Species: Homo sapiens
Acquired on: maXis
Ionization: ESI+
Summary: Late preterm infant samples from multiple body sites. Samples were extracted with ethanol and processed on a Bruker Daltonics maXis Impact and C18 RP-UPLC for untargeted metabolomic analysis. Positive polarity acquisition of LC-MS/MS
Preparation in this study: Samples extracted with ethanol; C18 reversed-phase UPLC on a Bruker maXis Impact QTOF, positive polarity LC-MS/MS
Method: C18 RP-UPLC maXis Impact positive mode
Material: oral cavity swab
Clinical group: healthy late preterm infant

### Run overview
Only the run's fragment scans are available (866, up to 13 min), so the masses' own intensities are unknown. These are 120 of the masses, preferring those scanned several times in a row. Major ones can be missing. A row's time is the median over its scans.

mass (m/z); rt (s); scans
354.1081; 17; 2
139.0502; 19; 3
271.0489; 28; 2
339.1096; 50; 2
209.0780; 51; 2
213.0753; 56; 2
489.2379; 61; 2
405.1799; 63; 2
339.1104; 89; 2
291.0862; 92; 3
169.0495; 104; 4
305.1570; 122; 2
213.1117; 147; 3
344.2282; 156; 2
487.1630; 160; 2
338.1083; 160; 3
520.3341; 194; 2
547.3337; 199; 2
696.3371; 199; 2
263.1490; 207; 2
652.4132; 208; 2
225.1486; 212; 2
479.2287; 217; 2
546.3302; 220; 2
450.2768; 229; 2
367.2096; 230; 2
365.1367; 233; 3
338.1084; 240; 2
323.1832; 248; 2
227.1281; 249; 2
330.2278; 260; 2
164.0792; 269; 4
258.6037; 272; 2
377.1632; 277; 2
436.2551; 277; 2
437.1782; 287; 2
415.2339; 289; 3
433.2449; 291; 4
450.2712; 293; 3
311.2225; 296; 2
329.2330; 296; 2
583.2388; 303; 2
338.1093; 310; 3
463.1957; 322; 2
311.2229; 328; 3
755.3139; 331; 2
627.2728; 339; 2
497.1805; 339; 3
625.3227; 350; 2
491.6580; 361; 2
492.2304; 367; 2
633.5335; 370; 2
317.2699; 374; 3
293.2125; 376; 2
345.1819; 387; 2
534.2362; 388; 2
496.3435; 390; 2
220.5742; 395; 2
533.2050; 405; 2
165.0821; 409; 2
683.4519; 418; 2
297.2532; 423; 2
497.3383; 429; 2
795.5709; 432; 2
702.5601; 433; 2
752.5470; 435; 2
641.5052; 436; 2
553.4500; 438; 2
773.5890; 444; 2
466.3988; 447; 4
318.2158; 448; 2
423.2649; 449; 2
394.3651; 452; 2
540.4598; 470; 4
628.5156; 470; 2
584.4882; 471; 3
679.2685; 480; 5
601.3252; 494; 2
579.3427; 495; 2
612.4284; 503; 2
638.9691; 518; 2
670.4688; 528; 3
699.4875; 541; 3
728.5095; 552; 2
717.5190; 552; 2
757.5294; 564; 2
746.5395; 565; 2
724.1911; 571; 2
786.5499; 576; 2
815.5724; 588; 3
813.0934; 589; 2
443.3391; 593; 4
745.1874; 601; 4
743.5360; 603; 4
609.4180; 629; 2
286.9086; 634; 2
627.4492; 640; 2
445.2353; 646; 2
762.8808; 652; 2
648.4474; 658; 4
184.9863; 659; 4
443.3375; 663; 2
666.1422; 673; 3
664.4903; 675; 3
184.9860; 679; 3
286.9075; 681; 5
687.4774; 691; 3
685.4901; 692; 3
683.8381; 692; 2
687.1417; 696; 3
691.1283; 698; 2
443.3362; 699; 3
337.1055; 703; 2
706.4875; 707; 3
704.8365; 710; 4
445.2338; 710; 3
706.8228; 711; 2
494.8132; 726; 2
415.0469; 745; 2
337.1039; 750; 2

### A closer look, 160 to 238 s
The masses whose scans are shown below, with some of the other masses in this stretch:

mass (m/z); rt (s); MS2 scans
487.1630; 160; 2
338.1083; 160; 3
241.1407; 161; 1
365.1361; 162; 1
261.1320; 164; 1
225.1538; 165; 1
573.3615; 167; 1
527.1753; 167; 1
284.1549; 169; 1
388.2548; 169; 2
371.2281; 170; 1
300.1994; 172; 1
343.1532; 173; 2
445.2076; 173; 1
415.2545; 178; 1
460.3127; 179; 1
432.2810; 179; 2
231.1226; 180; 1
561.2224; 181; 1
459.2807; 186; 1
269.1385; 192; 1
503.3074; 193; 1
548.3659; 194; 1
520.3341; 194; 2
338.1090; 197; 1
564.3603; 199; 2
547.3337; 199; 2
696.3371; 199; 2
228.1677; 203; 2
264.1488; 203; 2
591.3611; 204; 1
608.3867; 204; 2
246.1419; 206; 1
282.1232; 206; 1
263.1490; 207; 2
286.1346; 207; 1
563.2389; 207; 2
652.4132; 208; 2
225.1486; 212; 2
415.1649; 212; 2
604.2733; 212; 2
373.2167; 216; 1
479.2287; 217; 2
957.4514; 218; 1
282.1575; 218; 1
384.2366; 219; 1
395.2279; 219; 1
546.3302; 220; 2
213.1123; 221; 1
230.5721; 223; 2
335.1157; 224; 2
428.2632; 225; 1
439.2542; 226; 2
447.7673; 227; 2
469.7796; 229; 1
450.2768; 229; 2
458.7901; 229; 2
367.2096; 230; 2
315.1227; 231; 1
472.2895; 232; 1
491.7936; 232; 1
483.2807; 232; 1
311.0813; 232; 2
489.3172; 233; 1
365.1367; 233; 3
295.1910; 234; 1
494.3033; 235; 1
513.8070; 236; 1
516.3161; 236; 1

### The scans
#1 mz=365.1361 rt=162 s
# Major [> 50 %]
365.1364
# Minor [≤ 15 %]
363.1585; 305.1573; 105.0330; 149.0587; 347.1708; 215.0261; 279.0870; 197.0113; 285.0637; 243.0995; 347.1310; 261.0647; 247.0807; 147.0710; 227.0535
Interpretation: Ion formula probably C20H22NaO5+. Another ion of the same compound would help confirm this.

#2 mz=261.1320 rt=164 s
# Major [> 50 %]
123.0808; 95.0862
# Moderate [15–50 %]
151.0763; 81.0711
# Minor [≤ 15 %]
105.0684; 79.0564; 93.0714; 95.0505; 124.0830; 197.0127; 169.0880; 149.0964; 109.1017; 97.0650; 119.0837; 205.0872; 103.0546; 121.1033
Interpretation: Ion formula C12H21O6+; adduct and structure open. A better scan would help confirm this. (p = 0.95).
Peak formulas, by exact mass: 81.0711 = C6H9+; 93.0714 = C7H9+; 95.0505 = C6H7O+; 95.0862 = C7H11+; 97.0650 = C6H9O+; 103.0546 = C8H7+; 105.0684 = C8H9+; 109.1017 = C8H13+; 123.0808 = C8H11O+; 149.0964 = C10H13O+; 151.0763 = C9H11O2+; 169.0880 = C9H13O3+

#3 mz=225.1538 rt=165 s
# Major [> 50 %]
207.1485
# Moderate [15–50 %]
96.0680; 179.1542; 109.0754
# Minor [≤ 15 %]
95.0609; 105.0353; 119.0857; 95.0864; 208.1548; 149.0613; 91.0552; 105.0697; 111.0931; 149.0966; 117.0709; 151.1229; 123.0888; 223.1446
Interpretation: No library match. No formula scored well.

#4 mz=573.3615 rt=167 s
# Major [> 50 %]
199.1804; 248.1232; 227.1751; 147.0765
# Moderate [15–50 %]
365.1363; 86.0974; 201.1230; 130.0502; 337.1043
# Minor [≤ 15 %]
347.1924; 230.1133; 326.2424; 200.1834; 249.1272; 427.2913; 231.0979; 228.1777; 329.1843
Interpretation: Tentatively CCC(C)C(NC(=O)C(N)CC(C)C)C(=O)NC(C(=O)NC(C(=O)NC(CCC(N)=O)C(=O)O)C(C)O)C(C)C or a related isomer (C26H48N6O8, [M+H]+). (p = 0.52).
Peak formulas, by exact mass: 86.0974 = C5H12N+; 130.0502 = C5H8NO3+; 147.0765 = C5H11N2O3+; 199.1804 = C11H23N2O+; 201.1230 = C9H17N2O3+; 227.1751 = C12H23N2O2+; 230.1133 = C9H16N3O4+; 248.1232 = C9H18N3O5+; 329.1843 = C14H25N4O5+
Ranked candidates for C26H48N6O8 [M+H]+: CCC(C)C(NC(=O)C(N)CC(C)C)C(=O)NC(C(=O)NC(C(=O)NC(CCC(N)=O)C(=O)O)C(C)O)C(C)C 0.25; something else 0.75

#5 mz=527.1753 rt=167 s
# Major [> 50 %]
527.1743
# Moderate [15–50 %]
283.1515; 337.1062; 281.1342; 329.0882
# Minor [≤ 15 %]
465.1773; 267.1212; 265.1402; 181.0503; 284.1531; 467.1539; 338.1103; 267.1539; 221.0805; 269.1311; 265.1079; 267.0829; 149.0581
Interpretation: C22H32NaO13+; most likely C22H32O13 as [M+Na]+. No structure assigned. (p = 0.89). Class: Saccharolipids. A better scan would help confirm this.
Peak formulas, by exact mass: 181.0503 = C9H9O4+; 265.1402 = C13H22NaO4+; 267.1539 = C13H24NaO4+; 337.1062 = C20H17O5+; 465.1773 = C21H30NaO10+; 467.1539 = C20H28NaO11+; 527.1743 = precursor
Ranked candidates for C22H32O13 [M+Na]+: COc1cc(CC(O)CO)ccc1OC1OC(COC(=O)CC(C)(O)CC(=O)O)C(O)C(O)C1O (in silico) 0.13; something else 0.87

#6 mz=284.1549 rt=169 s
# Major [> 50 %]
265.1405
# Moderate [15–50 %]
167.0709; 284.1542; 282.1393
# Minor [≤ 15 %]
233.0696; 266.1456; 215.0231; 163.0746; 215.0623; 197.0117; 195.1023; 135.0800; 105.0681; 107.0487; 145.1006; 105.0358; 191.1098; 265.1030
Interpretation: Probably not a sample metabolite as such: calcium adduct ion, CaC13H26NO3+. (p = 0.53)

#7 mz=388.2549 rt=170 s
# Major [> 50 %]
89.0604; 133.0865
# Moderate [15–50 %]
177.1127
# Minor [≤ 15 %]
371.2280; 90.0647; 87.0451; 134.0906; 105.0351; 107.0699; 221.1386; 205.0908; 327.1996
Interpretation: [M+NH4]+ of C16H34O9, probably Octaethylene glycol, OCCOCCOCCOCCOCCOCCOCCOCCO. (p = 0.88).
Peak formulas, by exact mass: 87.0451 = C4H7O2+; 89.0604 = C4H9O2+ (*CCOCCO); 133.0865 = C6H13O3+ (*CCOCCOCCO); 177.1127 = C8H17O4+ (*CCOCCOCCOCCO); 371.2280 = C16H35O9+
Ranked candidates for C16H34O9 [M+NH4]+: Octaethylene glycol, OCCOCCOCCOCCOCCOCCOCCOCCO 0.88; something else 0.12

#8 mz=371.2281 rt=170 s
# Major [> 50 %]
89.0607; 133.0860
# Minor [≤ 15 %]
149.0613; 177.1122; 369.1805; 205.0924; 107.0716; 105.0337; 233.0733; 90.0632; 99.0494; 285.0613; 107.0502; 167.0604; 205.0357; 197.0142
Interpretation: Appears at about the same time as scan 7, and the two masses fit one molecule, C16H34O9, as [M+NH4]+ there and [M+H]+ here. [M+H]+ of C16H34O9, probably Octaethylene glycol, OCCOCCOCCOCCOCCOCCOCCOCCO. (p = 0.89). Class: Organooxygen compounds.
Peak formulas, by exact mass: 89.0607 = C4H9O2+ (*CCOCCO); 105.0337 = C7H5O+; 107.0716 = C4H11O3+ (*OCCOCCO); 133.0860 = C6H13O3+ (*CCOCCOCCO); 149.0613 = C9H9O2+; 177.1122 = C8H17O4+ (*CCOCCOCCOCCO)
Ranked candidates for C16H34O9 [M+H]+: Octaethylene glycol, OCCOCCOCCOCCOCCOCCOCCOCCO 0.89; something else 0.11

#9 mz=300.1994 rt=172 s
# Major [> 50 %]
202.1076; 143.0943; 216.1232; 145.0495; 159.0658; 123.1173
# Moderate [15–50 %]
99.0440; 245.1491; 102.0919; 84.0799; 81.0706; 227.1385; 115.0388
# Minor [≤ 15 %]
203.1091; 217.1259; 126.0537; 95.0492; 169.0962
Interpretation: Ion formula probably C12H30NO7+. This spectrum alone may not be enough to confirm it. (p = 0.65).
Peak formulas, by exact mass: 81.0706 = C6H9+; 95.0492 = C6H7O+; 99.0440 = C5H7O2+; 115.0388 = C5H7O3+; 123.1173 = C9H15+; 145.0495 = C6H9O4+; 159.0658 = C7H11O4+; 202.1076 = C9H16NO4+; 216.1232 = C10H18NO4+

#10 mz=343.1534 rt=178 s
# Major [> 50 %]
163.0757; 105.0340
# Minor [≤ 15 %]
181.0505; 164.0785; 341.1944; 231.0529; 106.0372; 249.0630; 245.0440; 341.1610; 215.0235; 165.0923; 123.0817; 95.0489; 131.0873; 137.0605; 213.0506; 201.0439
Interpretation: [M+H]+ of C20H22O5; best candidate, uncertain: Di(propylene glycol) dibenzoate, CC(COCC(C)OC(=O)c1ccccc1)OC(=O)c1ccccc1. (p = 0.59).
Peak formulas, by exact mass: 105.0340 = C7H5O+; 163.0757 = C10H11O2+; 181.0505 = C9H9O4+; 245.0440 = C13H9O5+
Ranked candidates for C20H22O5 [M+H]+: Di(propylene glycol) dibenzoate, CC(COCC(C)OC(=O)c1ccccc1)OC(=O)c1ccccc1 0.59; 2-(2-benzoyloxypropoxy)propyl benzoate, CC(COC(=O)c1ccccc1)OCC(C)OC(=O)c1ccccc1 0.11; 3-(3-benzoyloxypropoxy)propyl benzoate, O=C(OCCCOCCCOC(=O)c1ccccc1)c1ccccc1 0.10; 2-(1-benzoyloxypropan-2-yloxy)propyl benzoate, CC(COC(=O)c1ccccc1)OC(C)COC(=O)c1ccccc1 0.09; something else 0.11

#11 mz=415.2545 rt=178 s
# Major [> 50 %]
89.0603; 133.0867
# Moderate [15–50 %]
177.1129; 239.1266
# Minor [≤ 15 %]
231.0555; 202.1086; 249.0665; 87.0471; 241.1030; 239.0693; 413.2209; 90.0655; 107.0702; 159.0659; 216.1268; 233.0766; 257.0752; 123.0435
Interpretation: [M+H]+ of C18H38O10, probably Nonaethylene glycol, OCCOCCOCCOCCOCCOCCOCCOCCOCCO. (p = 0.77).
Peak formulas, by exact mass: 89.0603 = C4H9O2+ (*CCOCCO); 107.0702 = C4H11O3+ (*OCCOCCO); 133.0867 = C6H13O3+ (*CCOCCOCCO); 159.0659 = C7H11O4+; 177.1129 = C8H17O4+ (*CCOCCOCCOCCO)
Ranked candidates for C18H38O10 [M+H]+: Nonaethylene glycol, OCCOCCOCCOCCOCCOCCOCCOCCOCCO 0.77; something else 0.23

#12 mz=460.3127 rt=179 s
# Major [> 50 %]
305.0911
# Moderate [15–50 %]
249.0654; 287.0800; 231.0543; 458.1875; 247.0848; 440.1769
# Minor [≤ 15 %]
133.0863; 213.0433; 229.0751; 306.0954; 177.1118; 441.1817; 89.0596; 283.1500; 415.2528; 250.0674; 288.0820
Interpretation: Ion formula probably C20H46NO10+. A better scan would help confirm this. Much of the strong signal is not assigned to this ion.

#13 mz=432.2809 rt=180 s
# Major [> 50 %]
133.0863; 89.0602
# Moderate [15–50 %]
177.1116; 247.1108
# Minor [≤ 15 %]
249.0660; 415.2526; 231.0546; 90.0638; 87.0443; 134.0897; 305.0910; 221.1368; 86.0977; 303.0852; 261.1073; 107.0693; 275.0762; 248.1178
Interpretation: Appears at about the same time as scan 11, and the two masses fit one molecule, C18H38O10, as [M+H]+ there and [M+NH4]+ here. [M+NH4]+ of C18H38O10, probably Nonaethylene glycol, OCCOCCOCCOCCOCCOCCOCCOCCOCCO. (p = 0.83).
Peak formulas, by exact mass: 87.0443 = C4H7O2+; 89.0602 = C4H9O2+ (*CCOCCO); 133.0863 = C6H13O3+ (*CCOCCOCCO); 177.1116 = C8H17O4+ (*CCOCCOCCOCCO); 221.1368 = C10H21O5+ (*CCOCCOCCOCCOCCO); 415.2526 = C18H39O10+
Ranked candidates for C18H38O10 [M+NH4]+: Nonaethylene glycol, OCCOCCOCCOCCOCCOCCOCCOCCOCCO 0.83; something else 0.17

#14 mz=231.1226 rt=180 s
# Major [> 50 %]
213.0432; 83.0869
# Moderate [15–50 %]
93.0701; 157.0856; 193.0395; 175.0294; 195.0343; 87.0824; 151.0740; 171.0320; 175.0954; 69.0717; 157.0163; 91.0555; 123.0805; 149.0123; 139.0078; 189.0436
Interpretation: Ion formula probably C11H19O5+. This spectrum alone may not be enough to confirm it. (p = 0.72).
Peak formulas, by exact mass: 69.0717 = C5H9+; 83.0869 = C6H11+; 87.0824 = C5H11O+; 91.0555 = C7H7+; 93.0701 = C7H9+; 123.0805 = C8H11O+; 151.0740 = C9H11O2+; 157.0856 = C8H13O3+; 175.0954 = C8H15O4+
Ranked candidates for C11H18O5 [M+H]+: 8-(oxiran-2-ylmethoxy)-8-oxooctanoic acid, O=C(O)CCCCCCC(=O)OCC1CO1 0.15; something else 0.85

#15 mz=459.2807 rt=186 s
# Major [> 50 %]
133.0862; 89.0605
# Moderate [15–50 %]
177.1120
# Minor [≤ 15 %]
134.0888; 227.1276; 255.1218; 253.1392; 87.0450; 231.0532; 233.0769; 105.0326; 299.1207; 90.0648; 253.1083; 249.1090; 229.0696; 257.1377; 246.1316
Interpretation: [M+H]+ of C20H42O11, probably decaethylene glycol, OCCOCCOCCOCCOCCOCCOCCOCCOCCOCCO. (p = 0.87). Class: Organooxygen compounds.
Peak formulas, by exact mass: 87.0450 = C4H7O2+; 89.0605 = C4H9O2+ (*CCOCCO); 105.0326 = C7H5O+; 133.0862 = C6H13O3+ (*CCOCCOCCO); 177.1120 = C8H17O4+ (*CCOCCOCCOCCO); 227.1276 = C12H19O4+
Ranked candidates for C20H42O11 [M+H]+: decaethylene glycol, OCCOCCOCCOCCOCCOCCOCCOCCOCCOCCO 0.87; something else 0.13

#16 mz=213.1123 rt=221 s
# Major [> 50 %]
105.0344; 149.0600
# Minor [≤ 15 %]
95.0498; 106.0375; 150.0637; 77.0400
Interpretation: Ion formula probably C11H17O4+. A better scan would help confirm this. (p = 0.72).
Peak formulas, by exact mass: 77.0400 = C6H5+; 95.0498 = C6H7O+; 105.0344 = C7H5O+; 149.0600 = C9H9O2+

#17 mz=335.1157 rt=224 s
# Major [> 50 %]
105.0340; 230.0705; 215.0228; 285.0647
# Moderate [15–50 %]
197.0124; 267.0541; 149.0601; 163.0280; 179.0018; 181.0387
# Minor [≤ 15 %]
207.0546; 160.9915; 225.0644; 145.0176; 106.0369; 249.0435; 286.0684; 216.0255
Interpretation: Likely metal adduct ion. (p = 0.66)

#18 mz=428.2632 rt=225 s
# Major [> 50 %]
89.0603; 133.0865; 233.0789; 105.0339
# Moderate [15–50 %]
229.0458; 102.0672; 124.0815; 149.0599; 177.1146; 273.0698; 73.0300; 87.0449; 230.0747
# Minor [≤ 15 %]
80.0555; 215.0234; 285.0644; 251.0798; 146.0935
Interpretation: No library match. No formula scored well. By mass alone: 89.0603 C4H9O2+, 87.0449 C4H7O2+, 73.0300 C3H5O2+.

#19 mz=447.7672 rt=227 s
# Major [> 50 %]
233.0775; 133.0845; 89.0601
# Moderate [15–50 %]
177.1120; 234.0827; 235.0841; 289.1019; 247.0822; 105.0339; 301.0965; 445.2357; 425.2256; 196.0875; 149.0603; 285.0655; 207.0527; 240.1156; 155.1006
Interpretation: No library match. No formula scored well. By mass alone: 89.0601 C4H9O2+.

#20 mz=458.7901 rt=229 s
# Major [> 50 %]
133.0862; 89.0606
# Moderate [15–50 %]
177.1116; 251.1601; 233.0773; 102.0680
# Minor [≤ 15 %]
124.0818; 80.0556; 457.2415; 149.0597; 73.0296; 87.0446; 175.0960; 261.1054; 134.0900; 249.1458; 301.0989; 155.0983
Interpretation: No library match. No formula scored well. By mass alone: 89.0606 C4H9O2+, 87.0446 C4H7O2+, 73.0296 C3H5O2+.

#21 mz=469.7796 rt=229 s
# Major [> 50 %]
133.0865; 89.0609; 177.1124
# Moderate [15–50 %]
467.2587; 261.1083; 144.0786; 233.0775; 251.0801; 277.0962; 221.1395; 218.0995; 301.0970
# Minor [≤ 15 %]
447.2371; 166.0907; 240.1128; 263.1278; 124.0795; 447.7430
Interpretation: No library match. No formula scored well. By mass alone: 89.0609 C4H9O2+.

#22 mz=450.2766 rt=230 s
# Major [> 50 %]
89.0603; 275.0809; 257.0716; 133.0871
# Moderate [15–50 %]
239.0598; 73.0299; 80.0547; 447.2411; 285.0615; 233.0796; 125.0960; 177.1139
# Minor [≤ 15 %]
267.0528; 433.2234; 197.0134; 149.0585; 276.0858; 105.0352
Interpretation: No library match. No formula scored well. By mass alone: 89.0603 C4H9O2+, 73.0299 C3H5O2+.

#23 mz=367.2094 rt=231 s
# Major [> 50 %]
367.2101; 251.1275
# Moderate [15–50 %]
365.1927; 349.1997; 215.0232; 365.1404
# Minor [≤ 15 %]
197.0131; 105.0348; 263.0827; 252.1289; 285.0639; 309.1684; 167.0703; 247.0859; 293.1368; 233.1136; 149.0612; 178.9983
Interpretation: Ion formula probably C20H31O6+. (p = 0.64).
Peak formulas, by exact mass: 105.0348 = C7H5O+; 149.0612 = C9H9O2+; 167.0703 = C9H11O3+; 251.1275 = C14H19O4+; 293.1368 = C16H21O5+; 309.1684 = C17H25O5+; 349.1997 = C20H29O5+; 367.2101 = precursor

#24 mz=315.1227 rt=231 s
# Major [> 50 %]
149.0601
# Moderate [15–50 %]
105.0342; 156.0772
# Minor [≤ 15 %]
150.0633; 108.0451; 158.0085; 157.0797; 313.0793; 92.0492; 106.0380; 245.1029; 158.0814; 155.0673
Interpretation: [M+H]+ of C18H18O5, probably Diethylene glycol dibenzoate, O=C(OCCOCCOC(=O)c1ccccc1)c1ccccc1. A better scan would help confirm this. (p = 0.81).
Peak formulas, by exact mass: 105.0342 = C7H5O+ benzoyl; 149.0601 = C9H9O2+ (*CCOC(=O)c1ccccc1)
Ranked candidates for C18H18O5 [M+H]+: Diethylene glycol dibenzoate, O=C(OCCOCCOC(=O)c1ccccc1)c1ccccc1 0.81; something else 0.19

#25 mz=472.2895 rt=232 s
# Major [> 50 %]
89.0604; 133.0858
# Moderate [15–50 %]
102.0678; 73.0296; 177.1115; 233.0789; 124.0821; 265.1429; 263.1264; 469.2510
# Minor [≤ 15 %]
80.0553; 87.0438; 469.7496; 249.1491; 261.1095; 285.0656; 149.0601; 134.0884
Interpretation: Ion formula probably C24H42NO8+. A better scan would help confirm this. (p = 0.77).
Peak formulas, by exact mass: 73.0296 = C3H5O2+; 87.0438 = C4H7O2+; 89.0604 = C4H9O2+; 133.0858 = C6H13O3+; 149.0601 = C9H9O2+; 177.1115 = C8H17O4+; 233.0789 = C13H13O4+; 249.1491 = C15H21O3+; 265.1429 = C15H21O4+

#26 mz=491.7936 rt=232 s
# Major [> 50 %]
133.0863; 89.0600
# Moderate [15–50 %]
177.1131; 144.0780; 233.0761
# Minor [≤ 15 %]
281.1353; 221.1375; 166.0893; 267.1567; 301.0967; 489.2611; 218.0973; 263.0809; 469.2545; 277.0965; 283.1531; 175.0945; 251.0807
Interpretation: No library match. No formula scored well. By mass alone: 89.0600 C4H9O2+.

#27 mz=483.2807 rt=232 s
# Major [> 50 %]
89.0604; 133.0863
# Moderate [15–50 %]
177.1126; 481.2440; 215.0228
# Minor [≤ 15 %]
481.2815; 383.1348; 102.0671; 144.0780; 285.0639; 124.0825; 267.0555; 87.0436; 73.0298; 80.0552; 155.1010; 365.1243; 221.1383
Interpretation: Ion formula probably C22H43O11+. (p = 0.59).
Peak formulas, by exact mass: 73.0298 = C3H5O2+; 87.0436 = C4H7O2+; 89.0604 = C4H9O2+; 133.0863 = C6H13O3+; 177.1126 = C8H17O4+; 221.1383 = C10H21O5+

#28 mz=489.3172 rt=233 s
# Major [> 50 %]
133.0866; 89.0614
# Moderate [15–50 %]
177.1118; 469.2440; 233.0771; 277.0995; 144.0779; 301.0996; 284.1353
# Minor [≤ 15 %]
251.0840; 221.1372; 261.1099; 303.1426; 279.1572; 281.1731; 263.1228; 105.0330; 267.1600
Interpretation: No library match. Candidate ion formulas, none certain: C24H45N2O8+ 0.27. By mass alone: 89.0614 C4H9O2+.

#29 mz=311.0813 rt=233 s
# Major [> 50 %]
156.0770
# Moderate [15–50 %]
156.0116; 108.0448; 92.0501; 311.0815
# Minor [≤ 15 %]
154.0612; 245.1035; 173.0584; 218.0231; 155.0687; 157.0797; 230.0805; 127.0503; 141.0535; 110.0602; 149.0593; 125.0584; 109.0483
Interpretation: [M+H]+ of C12H14N4O4S, probably Sulfadimethoxine, COc1cc(NS(=O)(=O)c2ccc(N)cc2)nc(OC)n1. (p = 0.79).
Peak formulas, by exact mass: 92.0501 = C6H6N+ (*c1ccc(N)cc1); 108.0448 = C6H6NO+; 154.0612 = C6H8N3O2+ (*Nc1cc(OC)nc(OC)n1); 156.0116 = C6H6NO2S+ (*S(=O)(=O)c1ccc(N)cc1); 156.0770 = C6H10N3O2+ (*Nc1cc(OC)nc(OC)n1); 218.0231 = C6H8N3O4S+ (*S(=O)(=O)Nc1cc(OC)nc(OC)n1); 245.1035 = C12H13N4O2+; 311.0815 = precursor
Ranked candidates for C12H14N4O4S [M+H]+: Sulfadimethoxine, COc1cc(NS(=O)(=O)c2ccc(N)cc2)nc(OC)n1 0.79; sulphamoprine, COc1cc(OC)nc(NS(=O)(=O)c2ccc(N)cc2)n1 0.09; Sulfadoxine, COc1ncnc(NS(=O)(=O)c2ccc(N)cc2)c1OC 0.05; something else 0.07

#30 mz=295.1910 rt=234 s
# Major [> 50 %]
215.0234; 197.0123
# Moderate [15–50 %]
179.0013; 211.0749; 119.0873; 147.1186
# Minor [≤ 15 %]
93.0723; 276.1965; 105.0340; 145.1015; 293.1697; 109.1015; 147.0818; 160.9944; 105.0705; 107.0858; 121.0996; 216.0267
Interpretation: Ion formula probably C17H27O4+. Much of the strong signal is not assigned to this ion.

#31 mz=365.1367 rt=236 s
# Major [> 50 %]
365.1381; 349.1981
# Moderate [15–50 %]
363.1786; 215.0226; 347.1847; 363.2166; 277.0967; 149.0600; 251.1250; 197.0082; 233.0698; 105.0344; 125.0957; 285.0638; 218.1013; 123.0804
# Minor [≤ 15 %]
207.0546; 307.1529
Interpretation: Ion formula probably C20H22NaO5+. A better scan would help confirm this.

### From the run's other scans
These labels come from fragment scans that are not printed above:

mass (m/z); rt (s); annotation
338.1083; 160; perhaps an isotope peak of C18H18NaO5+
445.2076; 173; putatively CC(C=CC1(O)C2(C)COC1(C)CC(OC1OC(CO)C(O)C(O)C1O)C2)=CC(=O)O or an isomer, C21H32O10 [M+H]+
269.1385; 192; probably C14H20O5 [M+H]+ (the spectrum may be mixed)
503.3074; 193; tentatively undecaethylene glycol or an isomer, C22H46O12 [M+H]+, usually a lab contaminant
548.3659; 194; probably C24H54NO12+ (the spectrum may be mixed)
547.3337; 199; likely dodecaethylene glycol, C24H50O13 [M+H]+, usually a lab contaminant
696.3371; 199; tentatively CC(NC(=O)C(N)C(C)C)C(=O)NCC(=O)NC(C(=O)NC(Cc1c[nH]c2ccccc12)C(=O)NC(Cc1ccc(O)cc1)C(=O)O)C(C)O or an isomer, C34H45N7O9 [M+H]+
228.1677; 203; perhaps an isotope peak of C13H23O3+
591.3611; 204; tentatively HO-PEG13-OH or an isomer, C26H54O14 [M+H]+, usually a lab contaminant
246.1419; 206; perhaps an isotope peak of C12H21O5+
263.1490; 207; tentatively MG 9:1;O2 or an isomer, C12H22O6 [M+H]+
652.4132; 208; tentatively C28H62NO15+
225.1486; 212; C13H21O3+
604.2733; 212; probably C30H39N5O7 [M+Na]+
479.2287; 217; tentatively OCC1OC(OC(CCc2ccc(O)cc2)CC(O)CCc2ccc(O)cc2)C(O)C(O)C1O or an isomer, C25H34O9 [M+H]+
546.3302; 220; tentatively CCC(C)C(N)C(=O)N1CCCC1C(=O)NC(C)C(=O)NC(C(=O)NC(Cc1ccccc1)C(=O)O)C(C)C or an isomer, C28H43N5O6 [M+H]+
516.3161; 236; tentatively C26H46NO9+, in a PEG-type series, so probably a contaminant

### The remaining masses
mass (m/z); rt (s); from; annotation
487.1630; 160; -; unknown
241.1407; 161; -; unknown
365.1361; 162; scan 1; tentatively C20H22NaO5+
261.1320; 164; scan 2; probably C12H21O6+
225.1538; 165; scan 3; unknown
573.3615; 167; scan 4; tentatively CCC(C)C(NC(=O)C(N)CC(C)C)C(=O)NC(C(=O)NC(C(=O)NC(CCC(N)=O)C(=O)O)C(C)O)C(C)C or an isomer, C26H48N6O8 [M+H]+
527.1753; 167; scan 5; probably C22H32O13 [M+Na]+
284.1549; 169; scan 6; probably a calcium adduct ion
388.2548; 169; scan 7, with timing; probably [M+NH4]+ of the molecule that gives 371.2281 (likely Octaethylene glycol), usually a lab contaminant
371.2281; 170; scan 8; likely Octaethylene glycol, C16H34O9 [M+H]+, usually a lab contaminant
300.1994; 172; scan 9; tentatively C12H30NO7+
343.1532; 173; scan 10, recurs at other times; tentatively Di(propylene glycol) dibenzoate, C20H22O5 [M+H]+, usually a lab contaminant (perhaps background, or a peak's tail)
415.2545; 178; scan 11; likely Nonaethylene glycol, C18H38O10 [M+H]+, usually a lab contaminant
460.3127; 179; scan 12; tentatively C20H46NO10+ (the spectrum may be mixed)
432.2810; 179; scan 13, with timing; probably [M+NH4]+ of the molecule that gives 415.2545 (likely Nonaethylene glycol), usually a lab contaminant
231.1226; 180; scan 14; tentatively C11H19O5+
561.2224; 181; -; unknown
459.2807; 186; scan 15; likely decaethylene glycol, C20H42O11 [M+H]+, usually a lab contaminant
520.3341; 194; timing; probably [M+NH4]+ of the molecule that gives 503.3074 (tentatively undecaethylene glycol or an isomer), usually a lab contaminant
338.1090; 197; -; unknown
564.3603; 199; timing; probably [M+NH4]+ of the molecule that gives 547.3337 (likely dodecaethylene glycol), usually a lab contaminant
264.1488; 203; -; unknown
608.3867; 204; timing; probably [M+NH4]+ of the molecule that gives 591.3611 (tentatively HO-PEG13-OH or an isomer), usually a lab contaminant
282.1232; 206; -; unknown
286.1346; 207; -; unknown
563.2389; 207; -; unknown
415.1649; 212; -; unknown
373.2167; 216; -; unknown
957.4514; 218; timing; probably [2M+H]+ of the molecule that gives 479.2287 (C25H34O9)
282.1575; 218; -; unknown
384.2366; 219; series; probably a PEG-type polymer or detergent, in a series 44.026 Da apart in neutral mass
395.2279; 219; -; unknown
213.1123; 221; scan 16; tentatively C11H17O4+
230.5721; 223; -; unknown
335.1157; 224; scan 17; probably a metal adduct ion
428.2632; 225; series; probably a PEG-type polymer or detergent, in a series 44.026 Da apart in neutral mass
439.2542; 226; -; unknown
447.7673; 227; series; probably a PEG-type polymer or detergent, in a series 44.026 Da apart in neutral mass
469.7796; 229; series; probably a PEG-type polymer or detergent, in a series 44.026 Da apart in neutral mass
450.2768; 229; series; probably a PEG-type polymer or detergent, in a series 44.026 Da apart in neutral mass
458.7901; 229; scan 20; unknown
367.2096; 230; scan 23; tentatively C20H31O6+
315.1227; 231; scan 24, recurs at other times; likely Diethylene glycol dibenzoate, C18H18O5 [M+H]+, usually a lab contaminant (perhaps background, or a peak's tail)
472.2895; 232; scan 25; tentatively C24H42NO8+, in a PEG-type series, so probably a contaminant
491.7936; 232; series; probably a PEG-type polymer or detergent, in a series 44.026 Da apart in neutral mass
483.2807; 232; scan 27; tentatively C22H43O11+
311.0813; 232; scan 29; likely Sulfadimethoxine, C12H14N4O4S [M+H]+, often an added standard
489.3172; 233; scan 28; unknown
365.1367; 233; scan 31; tentatively C20H22NaO5+
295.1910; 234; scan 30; tentatively C17H27O4+ (the spectrum may be mixed)
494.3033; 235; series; probably a PEG-type polymer or detergent, in a series 44.026 Da apart in neutral mass
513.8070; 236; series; probably a PEG-type polymer or detergent, in a series 44.026 Da apart in neutral mass

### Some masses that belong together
- At 170 s, 2 masses probably come from one molecule, likely Octaethylene glycol (C16H34O9), usually a lab contaminant: 371.2281 [M+H]+ and 388.2548 [M+NH4]+.
- At 178 s, 2 masses probably come from one molecule, likely Nonaethylene glycol (C18H38O10), usually a lab contaminant: 415.2545 [M+H]+ and 432.2810 [M+NH4]+.
- At 193 s, 2 masses probably come from one molecule, tentatively undecaethylene glycol or an isomer (C22H46O12), usually a lab contaminant: 503.3074 [M+H]+ and 520.3341 [M+NH4]+.
- At 199 s, 2 masses probably come from one molecule, likely dodecaethylene glycol (C24H50O13), usually a lab contaminant: 547.3337 [M+H]+ and 564.3603 [M+NH4]+.
- At 204 s, 2 masses probably come from one molecule, tentatively HO-PEG13-OH or an isomer (C26H54O14), usually a lab contaminant: 591.3611 [M+H]+ and 608.3867 [M+NH4]+.
- At 217 s, 2 masses probably come from one molecule, tentatively OCC1OC(OC(CCc2ccc(O)cc2)CC(O)CCc2ccc(O)cc2)C(O)C(O)C1O or an isomer (C25H34O9): 479.2287 [M+H]+ and 957.4514 [2M+H]+.